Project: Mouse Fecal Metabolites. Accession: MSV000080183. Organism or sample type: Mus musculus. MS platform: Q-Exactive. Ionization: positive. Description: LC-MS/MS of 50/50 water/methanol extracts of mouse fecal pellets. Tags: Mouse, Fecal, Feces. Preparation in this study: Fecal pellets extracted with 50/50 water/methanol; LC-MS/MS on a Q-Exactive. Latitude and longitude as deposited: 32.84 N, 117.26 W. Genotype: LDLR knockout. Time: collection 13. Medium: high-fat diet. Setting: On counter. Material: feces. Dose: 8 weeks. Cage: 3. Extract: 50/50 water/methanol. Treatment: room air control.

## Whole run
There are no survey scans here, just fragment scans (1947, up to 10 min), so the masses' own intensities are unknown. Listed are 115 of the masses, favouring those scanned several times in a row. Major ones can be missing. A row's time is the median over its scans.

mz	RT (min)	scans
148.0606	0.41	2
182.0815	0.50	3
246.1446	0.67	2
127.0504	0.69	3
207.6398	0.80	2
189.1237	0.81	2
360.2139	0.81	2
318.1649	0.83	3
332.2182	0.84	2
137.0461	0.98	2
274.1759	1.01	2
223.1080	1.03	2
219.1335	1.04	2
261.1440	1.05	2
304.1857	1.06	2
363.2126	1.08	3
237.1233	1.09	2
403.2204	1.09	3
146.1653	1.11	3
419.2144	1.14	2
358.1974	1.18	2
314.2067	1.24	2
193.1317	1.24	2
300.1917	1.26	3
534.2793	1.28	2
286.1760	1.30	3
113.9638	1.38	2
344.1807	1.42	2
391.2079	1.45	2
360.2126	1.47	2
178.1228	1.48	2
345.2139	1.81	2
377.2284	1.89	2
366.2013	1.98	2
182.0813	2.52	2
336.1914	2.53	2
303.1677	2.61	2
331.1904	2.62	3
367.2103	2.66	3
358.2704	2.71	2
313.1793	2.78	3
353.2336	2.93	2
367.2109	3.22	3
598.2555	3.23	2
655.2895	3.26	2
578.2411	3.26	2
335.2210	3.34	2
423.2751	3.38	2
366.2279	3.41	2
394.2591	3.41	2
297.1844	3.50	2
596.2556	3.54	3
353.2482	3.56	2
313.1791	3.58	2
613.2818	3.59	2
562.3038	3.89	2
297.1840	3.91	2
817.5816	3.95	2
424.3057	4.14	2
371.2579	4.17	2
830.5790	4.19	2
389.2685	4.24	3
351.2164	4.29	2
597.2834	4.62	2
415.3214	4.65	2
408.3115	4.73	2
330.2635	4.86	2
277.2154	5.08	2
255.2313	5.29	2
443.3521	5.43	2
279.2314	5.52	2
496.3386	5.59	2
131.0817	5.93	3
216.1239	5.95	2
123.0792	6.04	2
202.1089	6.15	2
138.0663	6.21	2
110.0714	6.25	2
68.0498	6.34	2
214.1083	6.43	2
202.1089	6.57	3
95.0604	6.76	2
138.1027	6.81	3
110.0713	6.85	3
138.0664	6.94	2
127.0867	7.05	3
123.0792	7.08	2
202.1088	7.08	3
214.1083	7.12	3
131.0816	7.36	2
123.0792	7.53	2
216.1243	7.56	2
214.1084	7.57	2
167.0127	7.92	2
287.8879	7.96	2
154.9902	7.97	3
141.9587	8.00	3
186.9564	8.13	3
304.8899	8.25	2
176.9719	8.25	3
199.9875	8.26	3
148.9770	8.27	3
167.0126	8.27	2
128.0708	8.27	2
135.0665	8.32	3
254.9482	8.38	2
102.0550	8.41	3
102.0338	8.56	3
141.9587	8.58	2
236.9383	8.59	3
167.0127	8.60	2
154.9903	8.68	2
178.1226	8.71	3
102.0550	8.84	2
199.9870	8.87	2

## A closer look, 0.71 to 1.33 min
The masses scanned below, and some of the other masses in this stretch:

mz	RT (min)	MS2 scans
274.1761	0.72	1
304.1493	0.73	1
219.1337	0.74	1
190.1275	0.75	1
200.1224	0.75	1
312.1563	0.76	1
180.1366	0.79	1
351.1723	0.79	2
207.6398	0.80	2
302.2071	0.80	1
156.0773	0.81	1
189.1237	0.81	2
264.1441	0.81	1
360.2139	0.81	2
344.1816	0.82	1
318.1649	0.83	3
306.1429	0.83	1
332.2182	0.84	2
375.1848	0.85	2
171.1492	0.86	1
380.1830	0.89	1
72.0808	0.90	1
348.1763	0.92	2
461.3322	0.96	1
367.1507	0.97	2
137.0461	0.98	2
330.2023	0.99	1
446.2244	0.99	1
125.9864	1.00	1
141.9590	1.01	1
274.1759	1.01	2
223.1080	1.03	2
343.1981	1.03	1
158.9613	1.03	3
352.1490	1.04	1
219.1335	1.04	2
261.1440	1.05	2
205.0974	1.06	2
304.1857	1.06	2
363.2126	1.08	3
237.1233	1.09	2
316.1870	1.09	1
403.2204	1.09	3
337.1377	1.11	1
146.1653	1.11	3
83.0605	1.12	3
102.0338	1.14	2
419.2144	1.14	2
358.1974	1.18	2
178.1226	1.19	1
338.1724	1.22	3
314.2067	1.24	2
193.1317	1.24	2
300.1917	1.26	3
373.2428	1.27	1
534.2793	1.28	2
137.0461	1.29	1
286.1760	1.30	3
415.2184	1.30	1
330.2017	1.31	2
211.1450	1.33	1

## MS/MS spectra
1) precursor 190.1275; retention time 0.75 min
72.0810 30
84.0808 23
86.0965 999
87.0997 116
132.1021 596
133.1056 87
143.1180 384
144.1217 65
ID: Ion C8H17N2O3+, likely [M+H]+ of C8H16N2O3; structure open. What was isolated is the M+1 isotope of that ion. Estimated probability 0.89.

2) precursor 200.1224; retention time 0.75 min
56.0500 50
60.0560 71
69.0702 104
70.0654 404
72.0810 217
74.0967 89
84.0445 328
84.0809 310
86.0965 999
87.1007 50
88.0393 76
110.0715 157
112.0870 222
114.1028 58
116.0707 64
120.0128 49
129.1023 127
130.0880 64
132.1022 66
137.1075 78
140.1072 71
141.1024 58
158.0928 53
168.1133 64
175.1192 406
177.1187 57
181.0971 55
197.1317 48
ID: Small ions: 137.1075 C8H13N2+, 86.0965 C5H12N+, 84.0809 C5H10N+, 74.0967 C4H12N+, 72.0810 C4H10N+, 70.0654 C4H8N+, 69.0702 C5H9+. No confident formula. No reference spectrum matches.

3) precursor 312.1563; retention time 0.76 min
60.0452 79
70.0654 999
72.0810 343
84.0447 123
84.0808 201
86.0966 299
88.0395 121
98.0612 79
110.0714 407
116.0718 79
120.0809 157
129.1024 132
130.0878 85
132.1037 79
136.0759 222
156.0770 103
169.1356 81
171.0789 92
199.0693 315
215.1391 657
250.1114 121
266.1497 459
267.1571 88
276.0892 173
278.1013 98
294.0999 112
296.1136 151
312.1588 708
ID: Mass differences fit CH2O2 to 266.1497. Small ions: 120.0809 C8H10N+, 116.0718 C5H10NO2+, 98.0612 C5H8NO+, 88.0395 C3H6NO2+, 86.0966 C5H12N+, 84.0808 C5H10N+, 84.0447 C4H6NO+, 72.0810 C4H10N+, 70.0654 C4H8N+, 60.0452 C2H6NO+. Formula candidates: C14H22N3O5+, score 0.28. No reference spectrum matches.

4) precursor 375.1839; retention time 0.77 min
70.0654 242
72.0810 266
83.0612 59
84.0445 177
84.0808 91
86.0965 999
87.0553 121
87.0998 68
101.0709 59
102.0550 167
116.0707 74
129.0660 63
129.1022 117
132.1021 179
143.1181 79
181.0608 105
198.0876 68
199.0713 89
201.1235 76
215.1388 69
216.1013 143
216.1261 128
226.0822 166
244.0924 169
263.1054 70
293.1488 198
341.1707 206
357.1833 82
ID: Ion C15H27N4O7+, likely [M+H]+ of C15H26N4O7; structure open. A better scan would help confirm this. Estimated probability 0.84.
Assigned peaks:
m/z 244.0924 C9H14N3O5+
m/z 226.0822 C9H12N3O4+
m/z 216.1013 C13H14NO2+
m/z 215.1388 C10H19N2O3+
m/z 201.1235 C9H17N2O3+
m/z 199.0713 C8H11N2O4+
m/z 198.0876 C8H12N3O3+
m/z 181.0608 C8H9N2O3+
m/z 143.1181 C7H15N2O+
m/z 132.1021 C6H14NO2+
m/z 129.1022 C6H13N2O+
m/z 129.0660 C5H9N2O2+
m/z 116.0707 C5H10NO2+
m/z 102.0550 C4H8NO2+
m/z 101.0709 C4H9N2O+
m/z 87.0553 C3H7N2O+
m/z 86.0965 C5H12N+
m/z 84.0808 C5H10N+
m/z 84.0445 C4H6NO+
m/z 83.0612 C4H7N2+
m/z 72.0810 C4H10N+
m/z 70.0654 C4H8N+

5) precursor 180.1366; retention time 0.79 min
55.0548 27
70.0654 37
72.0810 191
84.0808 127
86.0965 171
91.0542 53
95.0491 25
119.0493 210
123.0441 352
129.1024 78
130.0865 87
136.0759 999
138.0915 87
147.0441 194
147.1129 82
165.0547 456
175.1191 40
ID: Best ion formula, uncertain: C11H18NO+. This spectrum alone may not be enough to confirm it. Estimated probability 0.61.
Assigned peaks:
m/z 138.0915 C8H12NO+
m/z 136.0759 C8H10NO+
m/z 91.0542 C7H7+
m/z 86.0965 C5H12N+
m/z 84.0808 C5H10N+
m/z 72.0810 C4H10N+

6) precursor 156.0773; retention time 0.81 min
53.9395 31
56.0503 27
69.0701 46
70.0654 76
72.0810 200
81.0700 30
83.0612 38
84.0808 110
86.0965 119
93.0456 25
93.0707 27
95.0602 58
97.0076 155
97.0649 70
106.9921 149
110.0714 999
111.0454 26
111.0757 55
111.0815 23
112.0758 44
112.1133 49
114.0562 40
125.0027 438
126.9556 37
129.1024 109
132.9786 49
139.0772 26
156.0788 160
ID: [M+H]+ of C6H9N3O2, probably histidine, NC(Cc1c[nH]cn1)C(=O)O. Estimated probability 0.77. Likely class: Carboxylic acids and derivatives.
Candidates for C6H9N3O2 [M+H]+, with the chance of each:
0.77 histidine, NC(Cc1c[nH]cn1)C(=O)O
0.23 other
Assigned peaks:
m/z 110.0714 C5H8N3+ histidine immonium
m/z 95.0602 C5H7N2+
m/z 84.0808 C5H10N+
m/z 72.0810 C4H10N+
m/z 70.0654 C4H8N+
m/z 69.0701 C5H9+

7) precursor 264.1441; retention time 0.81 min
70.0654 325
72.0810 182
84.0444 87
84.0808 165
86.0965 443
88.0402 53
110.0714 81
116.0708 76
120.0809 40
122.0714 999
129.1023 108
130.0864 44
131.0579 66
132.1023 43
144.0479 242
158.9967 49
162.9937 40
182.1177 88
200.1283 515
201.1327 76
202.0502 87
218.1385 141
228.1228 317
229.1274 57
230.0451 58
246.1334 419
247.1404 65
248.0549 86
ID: Best ion formula, uncertain: C11H22NO6+. Estimated probability 0.89.
Assigned peaks:
m/z 246.1334 C11H20NO5+
m/z 228.1228 C11H18NO4+
m/z 218.1385 C10H20NO4+
m/z 200.1283 C10H18NO3+
m/z 182.1177 C10H16NO2+
m/z 132.1023 C6H14NO2+
m/z 130.0864 C6H12NO2+
m/z 120.0809 C8H10N+
m/z 116.0708 C5H10NO2+
m/z 88.0402 C3H6NO2+
m/z 86.0965 C5H12N+
m/z 84.0808 C5H10N+
m/z 84.0444 C4H6NO+
m/z 72.0810 C4H10N+
m/z 70.0654 C4H8N+

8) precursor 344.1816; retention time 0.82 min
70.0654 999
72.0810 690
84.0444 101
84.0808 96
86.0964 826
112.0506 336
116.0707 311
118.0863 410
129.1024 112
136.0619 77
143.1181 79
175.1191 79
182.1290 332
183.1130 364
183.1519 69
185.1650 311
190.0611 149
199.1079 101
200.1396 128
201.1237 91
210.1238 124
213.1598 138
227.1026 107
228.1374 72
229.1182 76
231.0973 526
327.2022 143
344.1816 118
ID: [M+H]+ of C15H25N3O6; a weak lead is Leu-Asp-Pro, CC(C)CC(N)C(=O)NC(CC(=O)O)C(=O)N1CCCC1C(=O)O or something close to it. Estimated probability 0.51.
Candidates for C15H25N3O6 [M+H]+, with the chance of each:
0.18 Leu-Asp-Pro, CC(C)CC(N)C(=O)NC(CC(=O)O)C(=O)N1CCCC1C(=O)O
0.08 Ile-Asp-Pro, CCC(C)C(N)C(=O)NC(CC(=O)O)C(=O)N1CCCC1C(=O)O
0.74 other
Assigned peaks:
m/z 344.1816 C15H26N3O6+ precursor
m/z 231.0973 C9H15N2O5+
m/z 229.1182 C10H17N2O4+
m/z 227.1026 C10H15N2O4+
m/z 213.1598 C11H21N2O2+
m/z 210.1238 C10H16N3O2+
m/z 201.1237 C9H17N2O3+
m/z 200.1396 C9H18N3O2+
m/z 199.1079 C9H15N2O3+
m/z 185.1650 C10H21N2O+
m/z 183.1130 C9H15N2O2+
m/z 182.1290 C9H16N3O+
m/z 143.1181 C7H15N2O+
m/z 136.0619 C4H10NO4+
m/z 129.1024 C6H13N2O+
m/z 118.0863 C5H12NO2+
m/z 116.0707 C5H10NO2+
m/z 112.0506 C4H6N3O+
m/z 86.0964 C5H12N+
m/z 84.0808 C5H10N+
m/z 84.0444 C4H6NO+
m/z 72.0810 C4H10N+
m/z 70.0654 C4H8N+

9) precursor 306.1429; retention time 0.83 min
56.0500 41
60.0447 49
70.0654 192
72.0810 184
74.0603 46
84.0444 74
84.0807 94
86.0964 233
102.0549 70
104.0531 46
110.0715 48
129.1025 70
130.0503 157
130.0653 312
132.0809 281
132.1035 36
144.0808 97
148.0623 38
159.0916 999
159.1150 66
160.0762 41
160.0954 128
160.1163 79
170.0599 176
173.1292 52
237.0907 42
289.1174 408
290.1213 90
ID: Ion C15H20N3O4+, likely [M+H]+ of C15H19N3O4; structure open. Estimated probability 0.75.
Assigned peaks:
m/z 289.1174 C15H17N2O4+
m/z 170.0599 C11H8NO+
m/z 160.0762 C10H10NO+
m/z 159.0916 C10H11N2+
m/z 144.0808 C10H10N+
m/z 132.0809 C9H10N+
m/z 130.0653 C9H8N+
m/z 130.0503 C5H8NO3+
m/z 129.1025 C6H13N2O+
m/z 110.0715 C5H8N3+
m/z 102.0549 C4H8NO2+
m/z 86.0964 C5H12N+
m/z 84.0807 C5H10N+
m/z 84.0444 C4H6NO+
m/z 74.0603 C3H8NO+
m/z 72.0810 C4H10N+
m/z 70.0654 C4H8N+
m/z 60.0447 C2H6NO+
m/z 56.0500 C3H6N+

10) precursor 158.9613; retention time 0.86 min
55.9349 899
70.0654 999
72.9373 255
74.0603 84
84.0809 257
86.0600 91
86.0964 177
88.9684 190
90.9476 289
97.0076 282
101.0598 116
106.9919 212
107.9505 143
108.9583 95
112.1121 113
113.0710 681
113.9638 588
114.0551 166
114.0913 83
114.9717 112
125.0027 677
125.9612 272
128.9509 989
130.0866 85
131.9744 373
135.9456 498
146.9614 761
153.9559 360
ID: Reads as salt cluster ion. A better scan would help confirm this. Estimated probability 0.95.

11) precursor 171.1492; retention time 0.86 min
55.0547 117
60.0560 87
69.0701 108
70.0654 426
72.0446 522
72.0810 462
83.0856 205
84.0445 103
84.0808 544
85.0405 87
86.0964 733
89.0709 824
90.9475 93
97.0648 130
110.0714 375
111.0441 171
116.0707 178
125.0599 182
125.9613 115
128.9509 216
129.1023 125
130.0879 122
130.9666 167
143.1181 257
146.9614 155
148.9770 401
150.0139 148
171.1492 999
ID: Best ion formula, uncertain: C9H19N2O+. Estimated probability 0.55.
Assigned peaks:
m/z 171.1492 C9H19N2O+ precursor
m/z 143.1181 C7H15N2O+
m/z 129.1023 C6H13N2O+
m/z 97.0648 C6H9O+
m/z 89.0709 C3H9N2O+
m/z 86.0964 C5H12N+
m/z 85.0405 C3H5N2O+
m/z 84.0808 C5H10N+
m/z 84.0445 C4H6NO+
m/z 83.0856 C6H11+
m/z 72.0810 C4H10N+
m/z 72.0446 C3H6NO+
m/z 70.0654 C4H8N+
m/z 69.0701 C5H9+
m/z 55.0547 C4H7+

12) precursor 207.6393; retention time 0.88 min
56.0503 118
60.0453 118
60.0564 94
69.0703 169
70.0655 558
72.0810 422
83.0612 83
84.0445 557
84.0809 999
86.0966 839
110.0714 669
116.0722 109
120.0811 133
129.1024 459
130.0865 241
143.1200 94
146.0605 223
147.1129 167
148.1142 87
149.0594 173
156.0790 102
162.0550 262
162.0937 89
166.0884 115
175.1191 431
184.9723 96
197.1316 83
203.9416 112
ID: No confident formula. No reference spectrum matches.

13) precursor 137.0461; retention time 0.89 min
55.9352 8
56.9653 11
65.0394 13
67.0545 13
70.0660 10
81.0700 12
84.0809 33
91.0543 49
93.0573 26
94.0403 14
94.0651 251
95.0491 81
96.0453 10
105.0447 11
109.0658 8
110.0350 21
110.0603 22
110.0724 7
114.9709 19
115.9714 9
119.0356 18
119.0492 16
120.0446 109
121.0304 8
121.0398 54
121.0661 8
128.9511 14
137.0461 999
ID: Ion C5H5N4O+, likely [M+H]+ of C5H4N4O; structure open.

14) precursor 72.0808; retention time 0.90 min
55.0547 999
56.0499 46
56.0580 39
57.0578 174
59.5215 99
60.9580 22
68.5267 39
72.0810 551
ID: Ion formula C4H10N+; adduct and structure open. May be an in-source fragment. Estimated probability 1.00.
Assigned peaks:
m/z 72.0810 C4H10N+ precursor
m/z 56.0499 C3H6N+
m/z 55.0547 C4H7+

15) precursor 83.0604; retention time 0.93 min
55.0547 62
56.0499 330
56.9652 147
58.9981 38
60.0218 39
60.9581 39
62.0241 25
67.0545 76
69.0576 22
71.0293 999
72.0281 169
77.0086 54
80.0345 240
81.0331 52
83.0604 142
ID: Best ion formula, uncertain: C4H7N2+. This spectrum alone may not be enough to confirm it. Some main peaks are unassigned, so the spectrum may be mixed.

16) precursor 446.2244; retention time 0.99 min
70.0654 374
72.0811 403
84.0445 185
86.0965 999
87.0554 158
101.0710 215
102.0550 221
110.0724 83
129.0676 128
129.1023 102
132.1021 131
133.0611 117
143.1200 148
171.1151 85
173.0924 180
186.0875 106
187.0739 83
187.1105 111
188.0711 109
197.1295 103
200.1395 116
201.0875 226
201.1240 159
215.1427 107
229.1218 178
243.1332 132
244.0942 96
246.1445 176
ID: Small ions: 102.0550 C4H8NO2+, 101.0710 C4H9N2O+, 87.0554 C3H7N2O+, 86.0965 C5H12N+, 84.0445 C4H6NO+, 72.0811 C4H10N+, 70.0654 C4H8N+. No confident formula. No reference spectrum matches.

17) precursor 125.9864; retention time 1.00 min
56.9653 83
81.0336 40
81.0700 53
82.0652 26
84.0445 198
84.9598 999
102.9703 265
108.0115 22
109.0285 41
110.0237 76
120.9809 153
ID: Probably not a sample metabolite as such: calcium adduct ion, CaC3H4NO2+. Estimated probability 0.65.

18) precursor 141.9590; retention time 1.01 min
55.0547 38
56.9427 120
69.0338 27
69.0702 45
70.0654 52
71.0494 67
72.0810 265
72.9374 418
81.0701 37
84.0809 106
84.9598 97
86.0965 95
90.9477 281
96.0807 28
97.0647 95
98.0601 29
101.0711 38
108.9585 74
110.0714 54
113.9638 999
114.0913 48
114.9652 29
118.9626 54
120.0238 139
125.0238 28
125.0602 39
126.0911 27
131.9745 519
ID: Probably not a sample metabolite as such: iron adduct ion, FeC3H4NO2+. Estimated probability 0.97.

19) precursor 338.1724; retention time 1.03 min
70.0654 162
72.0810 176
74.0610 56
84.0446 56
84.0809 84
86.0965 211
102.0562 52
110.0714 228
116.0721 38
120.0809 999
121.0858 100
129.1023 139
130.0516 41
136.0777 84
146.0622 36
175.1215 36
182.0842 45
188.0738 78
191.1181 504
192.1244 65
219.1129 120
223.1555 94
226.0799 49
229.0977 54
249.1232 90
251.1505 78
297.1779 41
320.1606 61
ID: [M+H]+ of C16H23N3O5; a weak lead is Thr-Ala-Phe, CC(NC(=O)C(N)C(C)O)C(=O)NC(Cc1ccccc1)C(=O)O or something close to it. Estimated probability 0.51.
Assigned peaks:
m/z 320.1606 C16H22N3O4+
m/z 249.1232 C13H17N2O3+
m/z 229.0977 C13H13N2O2+
m/z 219.1129 C12H15N2O2+
m/z 191.1181 C11H15N2O+
m/z 129.1023 C6H13N2O+
m/z 120.0809 C8H10N+
m/z 110.0714 C5H8N3+
m/z 102.0562 C4H8NO2+
m/z 86.0965 C5H12N+
m/z 84.0809 C5H10N+
m/z 84.0446 C4H6NO+
m/z 74.0610 C3H8NO+
m/z 72.0810 C4H10N+
m/z 70.0654 C4H8N+

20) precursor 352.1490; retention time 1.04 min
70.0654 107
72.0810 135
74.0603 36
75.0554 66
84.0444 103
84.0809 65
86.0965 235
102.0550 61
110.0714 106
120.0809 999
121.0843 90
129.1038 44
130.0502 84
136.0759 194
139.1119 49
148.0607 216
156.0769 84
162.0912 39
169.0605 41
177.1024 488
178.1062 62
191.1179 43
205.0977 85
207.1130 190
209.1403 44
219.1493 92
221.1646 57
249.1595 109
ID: Ion C16H22N3O6+, likely [M+H]+ of C16H21N3O6; structure open. Estimated probability 0.98.
Candidates for C16H21N3O6 [M+H]+, with the chance of each:
0.06 Gly-Phe-Glu, NCC(=O)NC(Cc1ccccc1)C(=O)NC(CCC(=O)O)C(=O)O
0.05 Phe-Gly-Glu, NC(Cc1ccccc1)C(=O)NCC(=O)NC(CCC(=O)O)C(=O)O
0.89 other
Assigned peaks:
m/z 249.1595 C14H21N2O2+
m/z 221.1646 C13H21N2O+
m/z 219.1493 C13H19N2O+
m/z 207.1130 C11H15N2O2+
m/z 205.0977 C11H13N2O2+
m/z 191.1179 C11H15N2O+
m/z 177.1024 C10H13N2O+
m/z 169.0605 C7H9N2O3+
m/z 156.0769 C6H10N3O2+
m/z 148.0607 C5H10NO4+
m/z 139.1119 C9H15O+
m/z 136.0759 C8H10NO+
m/z 130.0502 C5H8NO3+
m/z 120.0809 C8H10N+
m/z 110.0714 C5H8N3+
m/z 102.0550 C4H8NO2+
m/z 86.0965 C5H12N+
m/z 84.0809 C5H10N+
m/z 84.0444 C4H6NO+
m/z 75.0554 C2H7N2O+
m/z 72.0810 C4H10N+
m/z 70.0654 C4H8N+

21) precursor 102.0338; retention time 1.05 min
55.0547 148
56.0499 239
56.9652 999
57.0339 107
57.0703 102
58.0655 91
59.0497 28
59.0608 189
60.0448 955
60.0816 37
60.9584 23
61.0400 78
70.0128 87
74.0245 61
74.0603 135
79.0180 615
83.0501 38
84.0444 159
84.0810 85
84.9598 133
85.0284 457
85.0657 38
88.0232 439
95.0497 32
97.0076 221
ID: No confident formula. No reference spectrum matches.

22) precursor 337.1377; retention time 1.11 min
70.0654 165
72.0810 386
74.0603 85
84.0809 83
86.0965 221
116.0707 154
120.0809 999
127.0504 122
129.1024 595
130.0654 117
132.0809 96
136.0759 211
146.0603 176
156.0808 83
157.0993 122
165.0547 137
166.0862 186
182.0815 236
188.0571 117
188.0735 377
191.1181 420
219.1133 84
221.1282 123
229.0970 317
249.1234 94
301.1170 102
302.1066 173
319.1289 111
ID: Ion formula C14H22N2NaO6+; adduct and structure open. Another ion of the same compound would help confirm this. Estimated probability 0.94.
Assigned peaks:
m/z 319.1289 C14H20N2NaO5+
m/z 249.1234 C13H17N2O3+
m/z 229.0970 C13H13N2O2+
m/z 221.1282 C12H17N2O2+
m/z 219.1133 C12H15N2O2+
m/z 191.1181 C11H15N2O+
m/z 182.0815 C9H12NO3+
m/z 166.0862 C9H12NO2+
m/z 165.0547 C9H9O3+
m/z 156.0808 C11H10N+
m/z 146.0603 C9H8NO+
m/z 136.0759 C8H10NO+
m/z 132.0809 C9H10N+
m/z 130.0654 C9H8N+
m/z 129.1024 C6H13N2O+
m/z 127.0504 C5H7N2O2+
m/z 120.0809 C8H10N+
m/z 116.0707 C5H10NO2+
m/z 86.0965 C5H12N+
m/z 84.0809 C5H10N+
m/z 74.0603 C3H8NO+
m/z 72.0810 C4H10N+
m/z 70.0654 C4H8N+

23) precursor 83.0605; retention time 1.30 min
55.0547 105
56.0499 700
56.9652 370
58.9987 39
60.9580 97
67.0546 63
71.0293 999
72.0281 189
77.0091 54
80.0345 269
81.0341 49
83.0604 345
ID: Mass differences fit HCN to 56.0499. Small ions: 56.0499 C3H6N+, 55.0547 C4H7+. No confident formula. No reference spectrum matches.

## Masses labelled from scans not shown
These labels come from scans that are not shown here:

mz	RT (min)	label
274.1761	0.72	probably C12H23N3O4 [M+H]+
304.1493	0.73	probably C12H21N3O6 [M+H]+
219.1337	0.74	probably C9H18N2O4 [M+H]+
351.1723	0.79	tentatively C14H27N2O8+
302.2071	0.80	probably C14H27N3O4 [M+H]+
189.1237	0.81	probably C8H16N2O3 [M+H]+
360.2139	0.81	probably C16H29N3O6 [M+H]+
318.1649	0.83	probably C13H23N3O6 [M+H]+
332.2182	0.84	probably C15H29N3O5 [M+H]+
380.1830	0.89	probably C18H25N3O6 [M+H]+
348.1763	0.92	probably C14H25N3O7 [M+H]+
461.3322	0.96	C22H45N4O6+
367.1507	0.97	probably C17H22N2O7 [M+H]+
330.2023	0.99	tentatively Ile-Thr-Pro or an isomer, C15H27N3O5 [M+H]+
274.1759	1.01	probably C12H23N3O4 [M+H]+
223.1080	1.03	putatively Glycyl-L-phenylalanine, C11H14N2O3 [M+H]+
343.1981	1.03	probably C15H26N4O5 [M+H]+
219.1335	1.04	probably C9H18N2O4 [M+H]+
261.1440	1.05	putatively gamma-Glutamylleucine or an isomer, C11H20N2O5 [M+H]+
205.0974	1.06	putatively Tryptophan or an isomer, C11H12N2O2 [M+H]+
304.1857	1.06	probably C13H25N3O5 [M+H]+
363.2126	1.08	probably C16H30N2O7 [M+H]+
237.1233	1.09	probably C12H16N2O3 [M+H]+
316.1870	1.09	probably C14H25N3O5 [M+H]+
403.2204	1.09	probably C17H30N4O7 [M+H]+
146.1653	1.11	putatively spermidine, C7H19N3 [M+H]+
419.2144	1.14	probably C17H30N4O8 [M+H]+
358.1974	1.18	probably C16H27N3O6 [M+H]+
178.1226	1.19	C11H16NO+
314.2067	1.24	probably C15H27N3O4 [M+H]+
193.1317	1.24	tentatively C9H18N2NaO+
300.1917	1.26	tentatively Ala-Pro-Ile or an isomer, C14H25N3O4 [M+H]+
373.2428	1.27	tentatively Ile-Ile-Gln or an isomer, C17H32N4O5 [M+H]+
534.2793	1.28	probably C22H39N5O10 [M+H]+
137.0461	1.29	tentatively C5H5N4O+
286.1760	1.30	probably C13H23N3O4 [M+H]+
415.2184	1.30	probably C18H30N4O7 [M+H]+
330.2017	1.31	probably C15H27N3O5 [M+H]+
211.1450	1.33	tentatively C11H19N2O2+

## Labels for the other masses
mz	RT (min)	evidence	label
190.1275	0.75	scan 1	perhaps an isotope peak of C8H17N2O3+
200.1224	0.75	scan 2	unlabelled
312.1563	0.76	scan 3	unlabelled
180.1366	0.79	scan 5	tentatively C11H18NO+
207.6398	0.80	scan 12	unlabelled
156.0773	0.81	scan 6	likely histidine, C6H9N3O2 [M+H]+
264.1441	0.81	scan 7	tentatively C11H22NO6+
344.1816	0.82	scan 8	tentatively Leu-Asp-Pro or an isomer, C15H25N3O6 [M+H]+
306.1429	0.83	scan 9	probably C15H19N3O4 [M+H]+
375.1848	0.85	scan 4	probably C15H26N4O7 [M+H]+
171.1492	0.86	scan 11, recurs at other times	tentatively C9H19N2O+ (perhaps background, or a peak's tail)
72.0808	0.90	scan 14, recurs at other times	C4H10N+ (perhaps background, or a peak's tail)
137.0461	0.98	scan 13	probably C5H4N4O [M+H]+
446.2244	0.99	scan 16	unlabelled
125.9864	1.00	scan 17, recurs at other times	probably a calcium adduct ion (perhaps background, or a peak's tail)
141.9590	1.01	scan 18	probably an iron adduct ion
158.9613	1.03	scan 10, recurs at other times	probably a salt cluster ion (perhaps background, or a peak's tail)
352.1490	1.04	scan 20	probably C16H21N3O6 [M+H]+
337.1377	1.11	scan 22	probably C14H22N2NaO6+
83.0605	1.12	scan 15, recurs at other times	tentatively C4H7N2+ (the spectrum may be mixed) (perhaps background, or a peak's tail)
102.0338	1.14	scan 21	unlabelled
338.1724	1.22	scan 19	tentatively Thr-Ala-Phe or an isomer, C16H23N3O5 [M+H]+